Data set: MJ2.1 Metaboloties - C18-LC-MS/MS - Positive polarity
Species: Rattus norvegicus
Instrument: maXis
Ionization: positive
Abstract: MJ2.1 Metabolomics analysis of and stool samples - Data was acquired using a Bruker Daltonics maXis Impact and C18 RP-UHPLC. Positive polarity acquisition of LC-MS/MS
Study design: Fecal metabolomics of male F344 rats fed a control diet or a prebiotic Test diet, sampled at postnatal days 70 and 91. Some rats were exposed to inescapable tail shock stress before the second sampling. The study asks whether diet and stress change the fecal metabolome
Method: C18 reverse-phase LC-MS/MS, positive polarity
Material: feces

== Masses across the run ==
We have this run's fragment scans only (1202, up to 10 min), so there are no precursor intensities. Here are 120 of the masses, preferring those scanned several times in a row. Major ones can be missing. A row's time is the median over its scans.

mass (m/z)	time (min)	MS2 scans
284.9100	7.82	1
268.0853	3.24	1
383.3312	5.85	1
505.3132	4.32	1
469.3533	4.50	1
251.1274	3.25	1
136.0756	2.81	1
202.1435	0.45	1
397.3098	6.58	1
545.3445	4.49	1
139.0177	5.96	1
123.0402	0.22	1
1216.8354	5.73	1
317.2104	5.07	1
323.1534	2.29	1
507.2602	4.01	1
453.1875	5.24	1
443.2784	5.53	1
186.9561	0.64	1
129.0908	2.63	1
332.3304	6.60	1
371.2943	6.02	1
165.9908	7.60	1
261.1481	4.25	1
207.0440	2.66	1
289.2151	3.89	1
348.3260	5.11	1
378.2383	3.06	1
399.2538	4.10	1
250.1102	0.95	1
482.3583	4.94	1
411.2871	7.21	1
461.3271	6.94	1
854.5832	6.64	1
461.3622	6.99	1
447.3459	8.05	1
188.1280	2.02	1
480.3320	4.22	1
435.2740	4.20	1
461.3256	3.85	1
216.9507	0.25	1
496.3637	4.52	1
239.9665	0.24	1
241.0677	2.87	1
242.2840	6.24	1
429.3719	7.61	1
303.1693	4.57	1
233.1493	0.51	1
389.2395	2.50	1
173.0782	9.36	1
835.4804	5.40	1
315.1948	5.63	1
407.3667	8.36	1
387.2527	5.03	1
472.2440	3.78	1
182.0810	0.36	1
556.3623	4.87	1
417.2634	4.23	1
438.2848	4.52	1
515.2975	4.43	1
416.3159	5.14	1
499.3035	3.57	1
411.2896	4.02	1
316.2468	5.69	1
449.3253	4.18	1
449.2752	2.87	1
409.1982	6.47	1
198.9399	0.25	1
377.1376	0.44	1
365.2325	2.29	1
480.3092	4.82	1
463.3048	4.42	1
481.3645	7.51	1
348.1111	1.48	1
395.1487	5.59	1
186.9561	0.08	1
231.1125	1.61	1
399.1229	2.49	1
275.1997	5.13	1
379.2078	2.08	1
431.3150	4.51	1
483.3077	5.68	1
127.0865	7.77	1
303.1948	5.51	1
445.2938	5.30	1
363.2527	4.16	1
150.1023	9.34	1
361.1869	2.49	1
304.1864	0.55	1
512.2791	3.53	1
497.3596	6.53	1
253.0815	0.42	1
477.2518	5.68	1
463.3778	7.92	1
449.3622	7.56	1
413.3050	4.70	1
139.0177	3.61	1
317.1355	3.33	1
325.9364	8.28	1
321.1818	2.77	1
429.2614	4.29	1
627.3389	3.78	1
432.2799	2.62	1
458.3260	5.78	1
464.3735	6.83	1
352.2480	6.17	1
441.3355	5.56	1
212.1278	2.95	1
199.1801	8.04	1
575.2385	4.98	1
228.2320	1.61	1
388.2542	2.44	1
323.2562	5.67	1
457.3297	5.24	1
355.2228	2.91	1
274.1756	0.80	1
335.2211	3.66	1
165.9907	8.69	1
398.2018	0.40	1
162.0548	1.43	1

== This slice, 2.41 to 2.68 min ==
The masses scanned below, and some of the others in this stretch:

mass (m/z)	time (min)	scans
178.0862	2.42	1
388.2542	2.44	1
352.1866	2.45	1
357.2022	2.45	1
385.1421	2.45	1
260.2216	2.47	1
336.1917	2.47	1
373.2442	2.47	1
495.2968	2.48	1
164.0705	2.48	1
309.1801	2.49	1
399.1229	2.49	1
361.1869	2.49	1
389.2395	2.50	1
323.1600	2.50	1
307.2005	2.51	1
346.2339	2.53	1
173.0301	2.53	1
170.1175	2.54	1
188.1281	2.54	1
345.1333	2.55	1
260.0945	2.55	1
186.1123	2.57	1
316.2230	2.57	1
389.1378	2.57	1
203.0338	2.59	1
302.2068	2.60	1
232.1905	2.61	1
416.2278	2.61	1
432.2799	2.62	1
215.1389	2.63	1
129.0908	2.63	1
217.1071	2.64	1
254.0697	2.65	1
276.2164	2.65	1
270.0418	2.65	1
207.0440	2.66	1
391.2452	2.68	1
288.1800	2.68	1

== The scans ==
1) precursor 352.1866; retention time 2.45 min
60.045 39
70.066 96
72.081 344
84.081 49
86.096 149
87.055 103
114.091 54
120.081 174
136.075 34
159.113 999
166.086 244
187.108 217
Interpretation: [M+H]+ of C17H25N3O5; a weak lead is Val-Ser-Phe, CC(C)C(N)C(=O)NC(CO)C(=O)NC(Cc1ccccc1)C(=O)O or something close to it.
Fragment ions: 187.108 = C8H15N2O3+; 166.086 = C9H12NO2+; 159.113 = C7H15N2O2+; 120.081 = C8H10N+; 114.091 = C6H12NO+; 87.055 = C3H7N2O+; 86.096 = C5H12N+; 84.081 = C5H10N+; 72.081 = C4H10N+; 70.066 = C4H8N+

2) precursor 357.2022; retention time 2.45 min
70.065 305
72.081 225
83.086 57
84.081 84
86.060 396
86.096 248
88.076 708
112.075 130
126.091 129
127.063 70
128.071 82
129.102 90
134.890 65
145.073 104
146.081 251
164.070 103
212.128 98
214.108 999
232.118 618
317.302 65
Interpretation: Tentative composition C17H29N2O6+. Another ion of the same compound would help confirm this.
Fragment ions: 232.118 = C10H18NO5+; 214.108 = C10H16NO4+; 212.128 = C11H18NO3+; 164.070 = C9H10NO2+; 146.081 = C6H12NO3+; 129.102 = C6H13N2O+; 128.071 = C6H10NO2+; 126.091 = C7H12NO+; 112.075 = C6H10NO+; 88.076 = C4H10NO+; 86.096 = C5H12N+; 86.060 = C4H8NO+; 84.081 = C5H10N+; 83.086 = C6H11+; 72.081 = C4H10N+; 70.065 = C4H8N+

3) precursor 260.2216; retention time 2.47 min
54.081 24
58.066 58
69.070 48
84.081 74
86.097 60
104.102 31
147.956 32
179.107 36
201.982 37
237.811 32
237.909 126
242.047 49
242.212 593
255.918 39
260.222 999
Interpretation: Tentative composition C14H30NO3+. This spectrum alone may not be enough to confirm it.
Fragment ions: 260.222 = C14H30NO3+ (precursor); 242.212 = C14H28NO2+ (loss of H2O); 86.097 = C5H12N+; 84.081 = C5H10N+; 69.070 = C5H9+; 58.066 = C3H8N+

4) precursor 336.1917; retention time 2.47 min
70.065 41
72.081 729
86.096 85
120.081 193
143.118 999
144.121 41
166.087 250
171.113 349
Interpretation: [M+H]+ of C17H25N3O4; a weak lead is Ala-Val-Phe, CC(N)C(=O)NC(C(=O)NC(Cc1ccccc1)C(=O)O)C(C)C or something close to it.
Ranked candidates for C17H25N3O4 [M+H]+: 25% Ala-Val-Phe, CC(N)C(=O)NC(C(=O)NC(Cc1ccccc1)C(=O)O)C(C)C; 7% Val-Ala-Phe, CC(NC(=O)C(N)C(C)C)C(=O)NC(Cc1ccccc1)C(=O)O; 68% none of these
Fragment ions: 171.113 = C8H15N2O2+; 166.087 = C9H12NO2+; 143.118 = C7H15N2O+; 120.081 = C8H10N+; 86.096 = C5H12N+; 72.081 = C4H10N+; 70.065 = C4H8N+

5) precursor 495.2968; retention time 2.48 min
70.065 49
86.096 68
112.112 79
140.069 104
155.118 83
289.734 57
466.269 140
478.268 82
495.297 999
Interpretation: Likely formula C28H38N4O4 ([M+H]+, ion C28H39N4O4+). A better scan would help confirm this.
Ranked candidates for C28H38N4O4 [M+H]+: 10% O=C1CC2NCCCNCCCCN(CCCN1)C(=O)CCc1ccc(O)c(c1)Oc1ccc2cc1 (in silico); 3% O=C1CC(c2ccc(O)cc2)NCCCNCCCCN(C(=O)C=Cc2ccc(O)cc2)CCCN1; 87% none of these
Fragment ions: 495.297 = C28H39N4O4+ (precursor); 466.269 = C27H36N3O4+ (loss of CH3N); 155.118 = C8H15N2O+; 140.069 = C5H8N4O+•; 112.112 = C7H14N+; 86.096 = C5H12N+; 70.065 = C4H8N+

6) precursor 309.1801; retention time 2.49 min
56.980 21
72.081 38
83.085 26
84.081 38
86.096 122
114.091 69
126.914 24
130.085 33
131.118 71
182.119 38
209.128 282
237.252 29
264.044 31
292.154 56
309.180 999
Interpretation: Likely formula C16H24N2O4 ([M+H]+, ion C16H25N2O4+).
Fragment ions: 309.180 = C16H25N2O4+ (precursor); 292.154 = C16H22NO4+ (loss of NH3); 209.128 = C11H17N2O2+; 182.119 = C10H16NO2+; 131.118 = C6H15N2O+; 114.091 = C6H12NO+; 86.096 = C5H12N+; 84.081 = C5H10N+; 83.085 = C6H11+; 72.081 = C4H10N+

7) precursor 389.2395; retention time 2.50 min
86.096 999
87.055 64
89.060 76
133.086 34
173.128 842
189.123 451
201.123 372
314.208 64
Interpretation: Likely formula C17H32N4O6 ([M+H]+, ion C17H33N4O6+). Likely class: Polypeptides.
Ranked candidates for C17H32N4O6 [M+H]+: 12% CC(C)CC(NC(=O)C(N)CO)C(=O)NC(CC(C)C)C(=O)NCC(=O)O (in silico); 3% CCC(C)C(NC(=O)C(N)CO)C(=O)NC(CC(C)C)C(=O)NCC(=O)O (in silico); 85% none of these
Fragment ions: 314.208 = C15H28N3O4+ (loss of C2H5NO2); 201.123 = C9H17N2O3+; 189.123 = C8H17N2O3+; 173.128 = C8H17N2O2+; 89.060 = C4H9O2+; 87.055 = C3H7N2O+; 86.096 = C5H12N+

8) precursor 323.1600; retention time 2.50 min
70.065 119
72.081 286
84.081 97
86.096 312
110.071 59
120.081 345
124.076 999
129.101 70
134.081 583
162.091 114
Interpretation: Precursor loses C8H13NO5 to 120.081. Formula candidates: C16H23N2O5+, score 0.88. Top candidate: [M+H]+ of C16H22N2O5. Under C16H23N2O5+: assigned ions: 162.091 C10H12NO+, 134.081 C5H12NO3+, 129.101 C6H13N2O+, 124.076 C7H10NO+, 120.081 C8H10N+, 86.096 C5H12N+, 84.081 C5H10N+, 72.081 C4H10N+, 70.065 C4H8N+. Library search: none.

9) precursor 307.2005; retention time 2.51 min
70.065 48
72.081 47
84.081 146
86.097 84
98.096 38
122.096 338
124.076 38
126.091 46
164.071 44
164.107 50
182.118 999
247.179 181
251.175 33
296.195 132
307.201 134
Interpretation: Tentative composition C17H27N2O3+.
Fragment ions: 307.201 = C17H27N2O3+ (precursor); 182.118 = C10H16NO2+; 164.107 = C10H14NO+; 164.071 = C9H10NO2+; 126.091 = C7H12NO+; 122.096 = C8H12N+; 86.097 = C5H12N+; 84.081 = C5H10N+; 72.081 = C4H10N+; 70.065 = C4H8N+

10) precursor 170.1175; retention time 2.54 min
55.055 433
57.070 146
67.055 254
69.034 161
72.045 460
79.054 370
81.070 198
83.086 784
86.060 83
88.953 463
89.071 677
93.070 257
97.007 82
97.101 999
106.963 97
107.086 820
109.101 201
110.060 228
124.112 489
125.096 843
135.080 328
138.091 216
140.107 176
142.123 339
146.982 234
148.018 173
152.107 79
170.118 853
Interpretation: Composition C9H16NO2+; not identified further.
Fragment ions: 170.118 = C9H16NO2+ (precursor); 152.107 = C9H14NO+ (loss of H2O); 142.123 = C8H16NO+ (loss of CO); 140.107 = C8H14NO+ (loss of CH2O); 138.091 = C8H12NO+ (loss of CH4O); 135.080 = C9H11O+ (loss of H2O + NH3); 125.096 = C8H13O+ (loss of CH3NO); 124.112 = C8H14N+ (loss of CH2O2); 110.060 = C6H8NO+ (loss of C3H8O); 109.101 = C8H13+ (loss of CH3NO2); 107.086 = C8H11+ (loss of CH5NO2); 97.101 = C7H13+ (loss of C2H3NO2); 93.070 = C7H9+ (loss of C2H7NO2); 86.060 = C4H8NO+ (loss of C5H8O); 83.086 = C6H11+ (loss of C3H5NO2); 81.070 = C6H9+ (loss of C3H7NO2); 79.054 = C6H7+ (loss of C3H9NO2); 72.045 = C3H6NO+ (loss of C6H10O); 69.034 = C4H5O+; 67.055 = C5H7+; 57.070 = C4H9+; 55.055 = C4H7+

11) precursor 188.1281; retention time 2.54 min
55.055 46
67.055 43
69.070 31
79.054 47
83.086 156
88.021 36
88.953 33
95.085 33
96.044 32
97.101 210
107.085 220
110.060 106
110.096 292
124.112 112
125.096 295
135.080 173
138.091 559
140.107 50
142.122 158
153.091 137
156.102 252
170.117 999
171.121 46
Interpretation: Composition C9H18NO3+; not identified further.
Fragment ions: 170.117 = C9H16NO2+ (loss of H2O); 156.102 = C8H14NO2+ (loss of CH4O); 153.091 = C9H13O2+ (loss of H2O + NH3); 142.122 = C8H16NO+ (loss of CH2O2); 140.107 = C8H14NO+ (loss of CH4O2); 138.091 = C8H12NO+; 135.080 = C9H11O+ (loss of 2 H2O + NH3); 125.096 = C8H13O+ (loss of CH5NO2); 124.112 = C8H14N+ (loss of CH2O2 + H2O); 110.096 = C7H12N+ (loss of C2H6O3); 110.060 = C6H8NO+; 107.085 = C8H11+; 97.101 = C7H13+ (loss of C2H5NO3); 83.086 = C6H11+; 79.054 = C6H7+; 67.055 = C5H7+; 55.055 = C4H7+

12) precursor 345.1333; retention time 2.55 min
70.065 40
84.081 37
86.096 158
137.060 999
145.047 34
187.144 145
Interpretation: Low-mass fragments fit 86.096 C5H12N+. Commonly read as 86.096 (leucine or isoleucine immonium), though other structures fit. No formula scored well. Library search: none.

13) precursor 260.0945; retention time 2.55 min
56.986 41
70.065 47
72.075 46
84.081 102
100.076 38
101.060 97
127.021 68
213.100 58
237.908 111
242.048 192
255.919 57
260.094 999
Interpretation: Low-mass fragments fit 101.060 C5H9O2+, 100.076 C5H10NO+, 84.081 C5H10N+, 70.065 C4H8N+. Commonly read as 84.081 (lysine or pipecolate immonium), 70.065 (proline immonium), though other structures fit. No formula scored well. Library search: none.

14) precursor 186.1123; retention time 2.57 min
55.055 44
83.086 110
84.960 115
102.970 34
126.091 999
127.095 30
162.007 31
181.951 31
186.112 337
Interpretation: Composition C9H16NO3+; not identified further. Another ion of the same compound would help confirm this.
Fragment ions: 186.112 = C9H16NO3+ (precursor); 126.091 = C7H12NO+ (loss of C2H4O2); 83.086 = C6H11+; 55.055 = C4H7+

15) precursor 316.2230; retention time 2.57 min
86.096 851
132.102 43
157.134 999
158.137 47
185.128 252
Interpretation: Likely formula C15H29N3O4 ([M+H]+, ion C15H30N3O4+).
Ranked candidates for C15H29N3O4 [M+H]+: 8% Ala-Ile-Ile, CCC(C)C(NC(=O)C(NC(=O)C(C)N)C(C)CC)C(=O)O; 6% Ala-Ile-Leu, CCC(C)C(NC(=O)C(C)N)C(=O)NC(CC(C)C)C(=O)O; 5% Ala-Leu-Ile, CCC(C)C(NC(=O)C(CC(C)C)NC(=O)C(C)N)C(=O)O; 3% Ala-Leu-Leu, CC(C)CC(NC(=O)C(CC(C)C)NC(=O)C(C)N)C(=O)O; 78% none of these
Fragment ions: 185.128 = C9H17N2O2+; 157.134 = C8H17N2O+; 132.102 = C6H14NO2+; 86.096 = C5H12N+

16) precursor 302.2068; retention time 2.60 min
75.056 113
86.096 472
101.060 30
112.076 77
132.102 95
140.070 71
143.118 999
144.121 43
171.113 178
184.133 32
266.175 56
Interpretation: Likely formula C14H27N3O4 ([M+H]+, ion C14H28N3O4+).
Ranked candidates for C14H27N3O4 [M+H]+: 17% Gly-Ile-Ile, CCC(C)C(NC(=O)C(NC(=O)CN)C(C)CC)C(=O)O; 5% Gly-Leu-Ile, CCC(C)C(NC(=O)C(CC(C)C)NC(=O)CN)C(=O)O; 4% Gly-Ile-Leu, CCC(C)C(NC(=O)CN)C(=O)NC(CC(C)C)C(=O)O; 74% none of these
Fragment ions: 171.113 = C8H15N2O2+; 143.118 = C7H15N2O+; 140.070 = C7H10NO2+; 132.102 = C6H14NO2+; 112.076 = C6H10NO+; 86.096 = C5H12N+; 75.056 = C2H7N2O+

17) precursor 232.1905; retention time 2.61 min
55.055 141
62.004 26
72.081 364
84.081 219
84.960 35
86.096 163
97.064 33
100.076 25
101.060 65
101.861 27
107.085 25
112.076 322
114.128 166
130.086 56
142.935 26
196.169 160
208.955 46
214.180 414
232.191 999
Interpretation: Likely formula C12H25NO3 ([M+H]+, ion C12H26NO3+).
Fragment ions: 232.191 = C12H26NO3+ (precursor); 214.180 = C12H24NO2+ (loss of H2O); 196.169 = C12H22NO+ (loss of 2 H2O); 130.086 = C6H12NO2+; 114.128 = C7H16N+; 112.076 = C6H10NO+; 107.085 = C8H11+; 101.060 = C5H9O2+; 100.076 = C5H10NO+; 97.064 = C6H9O+; 86.096 = C5H12N+; 84.081 = C5H10N+; 72.081 = C4H10N+; 55.055 = C4H7+

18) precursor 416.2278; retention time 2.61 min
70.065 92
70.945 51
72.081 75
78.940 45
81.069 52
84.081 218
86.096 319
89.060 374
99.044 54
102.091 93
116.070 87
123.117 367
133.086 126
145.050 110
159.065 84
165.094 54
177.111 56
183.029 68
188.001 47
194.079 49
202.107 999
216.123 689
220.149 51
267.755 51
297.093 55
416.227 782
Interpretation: Likely formula C20H33NO8 ([M+H]+, ion C20H34NO8+).
Fragment ions: 416.227 = C20H34NO8+ (precursor); 216.123 = C10H18NO4+; 202.107 = C9H16NO4+; 183.029 = C8H7O5+; 177.111 = C8H17O4+; 159.065 = C7H11O4+; 145.050 = C6H9O4+; 133.086 = C6H13O3+; 123.117 = C9H15+; 116.070 = C5H10NO2+; 102.091 = C5H12NO+; 99.044 = C5H7O2+; 89.060 = C4H9O2+; 86.096 = C5H12N+; 84.081 = C5H10N+; 81.069 = C6H9+; 72.081 = C4H10N+; 70.065 = C4H8N+

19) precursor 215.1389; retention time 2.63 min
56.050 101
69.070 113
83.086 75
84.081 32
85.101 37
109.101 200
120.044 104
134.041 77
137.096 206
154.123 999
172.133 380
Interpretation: [M+H]+ of C10H18N2O3, probably Dethiobiotin, CC1NC(=O)NC1CCCCCC(=O)O.
Ranked candidates for C10H18N2O3 [M+H]+: 76% Dethiobiotin, CC1NC(=O)NC1CCCCCC(=O)O; 24% none of these
Fragment ions: 172.133 = C9H18NO2+ (loss of HNCO); 154.123 = C9H16NO+ (loss of CH3NO2); 137.096 = C9H13O+ (loss of CH6N2O2); 120.044 = C7H6NO+; 109.101 = C8H13+; 83.086 = C6H11+; 69.070 = C5H9+; 56.050 = C3H6N+

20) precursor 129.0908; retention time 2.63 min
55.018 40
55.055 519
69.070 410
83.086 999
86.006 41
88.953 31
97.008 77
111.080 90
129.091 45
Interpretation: Likely formula C7H12O2 ([M+H]+, ion C7H13O2+).
Ranked candidates for C7H12O2 [M+H]+: 4% CCC1CCCC(=O)O1; 4% 4-butan-2-yloxetan-2-one, CCC(C)C1CC(=O)O1; 4% CC1CCC(=O)OC1C; 88% none of these
Fragment ions: 129.091 = C7H13O2+ (precursor); 111.080 = C7H11O+ (loss of H2O); 83.086 = C6H11+ (loss of CH2O2); 69.070 = C5H9+ (loss of C2H4O2); 55.055 = C4H7+ (loss of C3H6O2)

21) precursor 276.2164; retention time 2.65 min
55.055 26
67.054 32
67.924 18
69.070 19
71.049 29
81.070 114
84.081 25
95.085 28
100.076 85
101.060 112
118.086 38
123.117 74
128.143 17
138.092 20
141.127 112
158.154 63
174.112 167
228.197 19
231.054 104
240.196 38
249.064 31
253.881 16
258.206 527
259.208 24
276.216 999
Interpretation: Likely formula C14H29NO4 ([M+H]+, ion C14H30NO4+).
Fragment ions: 276.216 = C14H30NO4+ (precursor); 258.206 = C14H28NO3+ (loss of H2O); 240.196 = C14H26NO2+ (loss of 2 H2O); 174.112 = C8H16NO3+; 158.154 = C9H20NO+; 141.127 = C9H17O+; 123.117 = C9H15+; 118.086 = C5H12NO2+; 101.060 = C5H9O2+; 100.076 = C5H10NO+; 95.085 = C7H11+; 84.081 = C5H10N+; 81.070 = C6H9+; 71.049 = C4H7O+; 67.054 = C5H7+; 55.055 = C4H7+

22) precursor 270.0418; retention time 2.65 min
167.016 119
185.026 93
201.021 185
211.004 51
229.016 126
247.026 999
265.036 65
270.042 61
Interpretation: Reads as iron adduct ion (FeC10H16NO4+).

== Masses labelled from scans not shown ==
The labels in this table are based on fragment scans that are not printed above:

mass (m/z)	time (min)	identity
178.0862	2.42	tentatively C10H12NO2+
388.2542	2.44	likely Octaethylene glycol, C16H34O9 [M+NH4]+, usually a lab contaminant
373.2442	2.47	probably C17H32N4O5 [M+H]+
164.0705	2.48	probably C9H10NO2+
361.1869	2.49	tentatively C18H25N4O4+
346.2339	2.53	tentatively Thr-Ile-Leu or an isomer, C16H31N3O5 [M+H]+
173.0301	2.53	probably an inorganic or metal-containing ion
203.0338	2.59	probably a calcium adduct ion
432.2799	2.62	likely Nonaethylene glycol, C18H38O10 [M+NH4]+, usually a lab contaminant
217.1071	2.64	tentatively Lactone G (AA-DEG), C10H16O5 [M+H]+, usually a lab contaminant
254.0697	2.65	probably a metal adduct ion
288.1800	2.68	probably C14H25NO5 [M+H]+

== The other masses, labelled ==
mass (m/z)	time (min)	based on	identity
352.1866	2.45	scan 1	tentatively Val-Ser-Phe or an isomer, C17H25N3O5 [M+H]+
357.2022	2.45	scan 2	tentatively C17H29N2O6+
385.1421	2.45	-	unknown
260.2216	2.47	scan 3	tentatively C14H30NO3+
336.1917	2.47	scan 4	tentatively Ala-Val-Phe or an isomer, C17H25N3O4 [M+H]+
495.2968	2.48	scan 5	probably C28H38N4O4 [M+H]+
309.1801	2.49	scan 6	probably C16H24N2O4 [M+H]+
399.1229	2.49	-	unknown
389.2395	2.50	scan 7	probably C17H32N4O6 [M+H]+
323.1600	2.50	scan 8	unknown
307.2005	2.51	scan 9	tentatively C17H27N2O3+
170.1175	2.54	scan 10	C9H16NO2+
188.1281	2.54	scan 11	C9H18NO3+
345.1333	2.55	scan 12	unknown
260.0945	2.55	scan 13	unknown
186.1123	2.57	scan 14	probably C9H16NO3+
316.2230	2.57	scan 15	probably C15H29N3O4 [M+H]+
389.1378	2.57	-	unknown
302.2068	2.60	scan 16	probably C14H27N3O4 [M+H]+
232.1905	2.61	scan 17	probably C12H25NO3 [M+H]+
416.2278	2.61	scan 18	probably C20H33NO8 [M+H]+
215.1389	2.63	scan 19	likely Dethiobiotin, C10H18N2O3 [M+H]+
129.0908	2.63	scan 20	probably C7H12O2 [M+H]+
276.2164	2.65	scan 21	probably C14H29NO4 [M+H]+
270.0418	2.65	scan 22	probably an iron adduct ion
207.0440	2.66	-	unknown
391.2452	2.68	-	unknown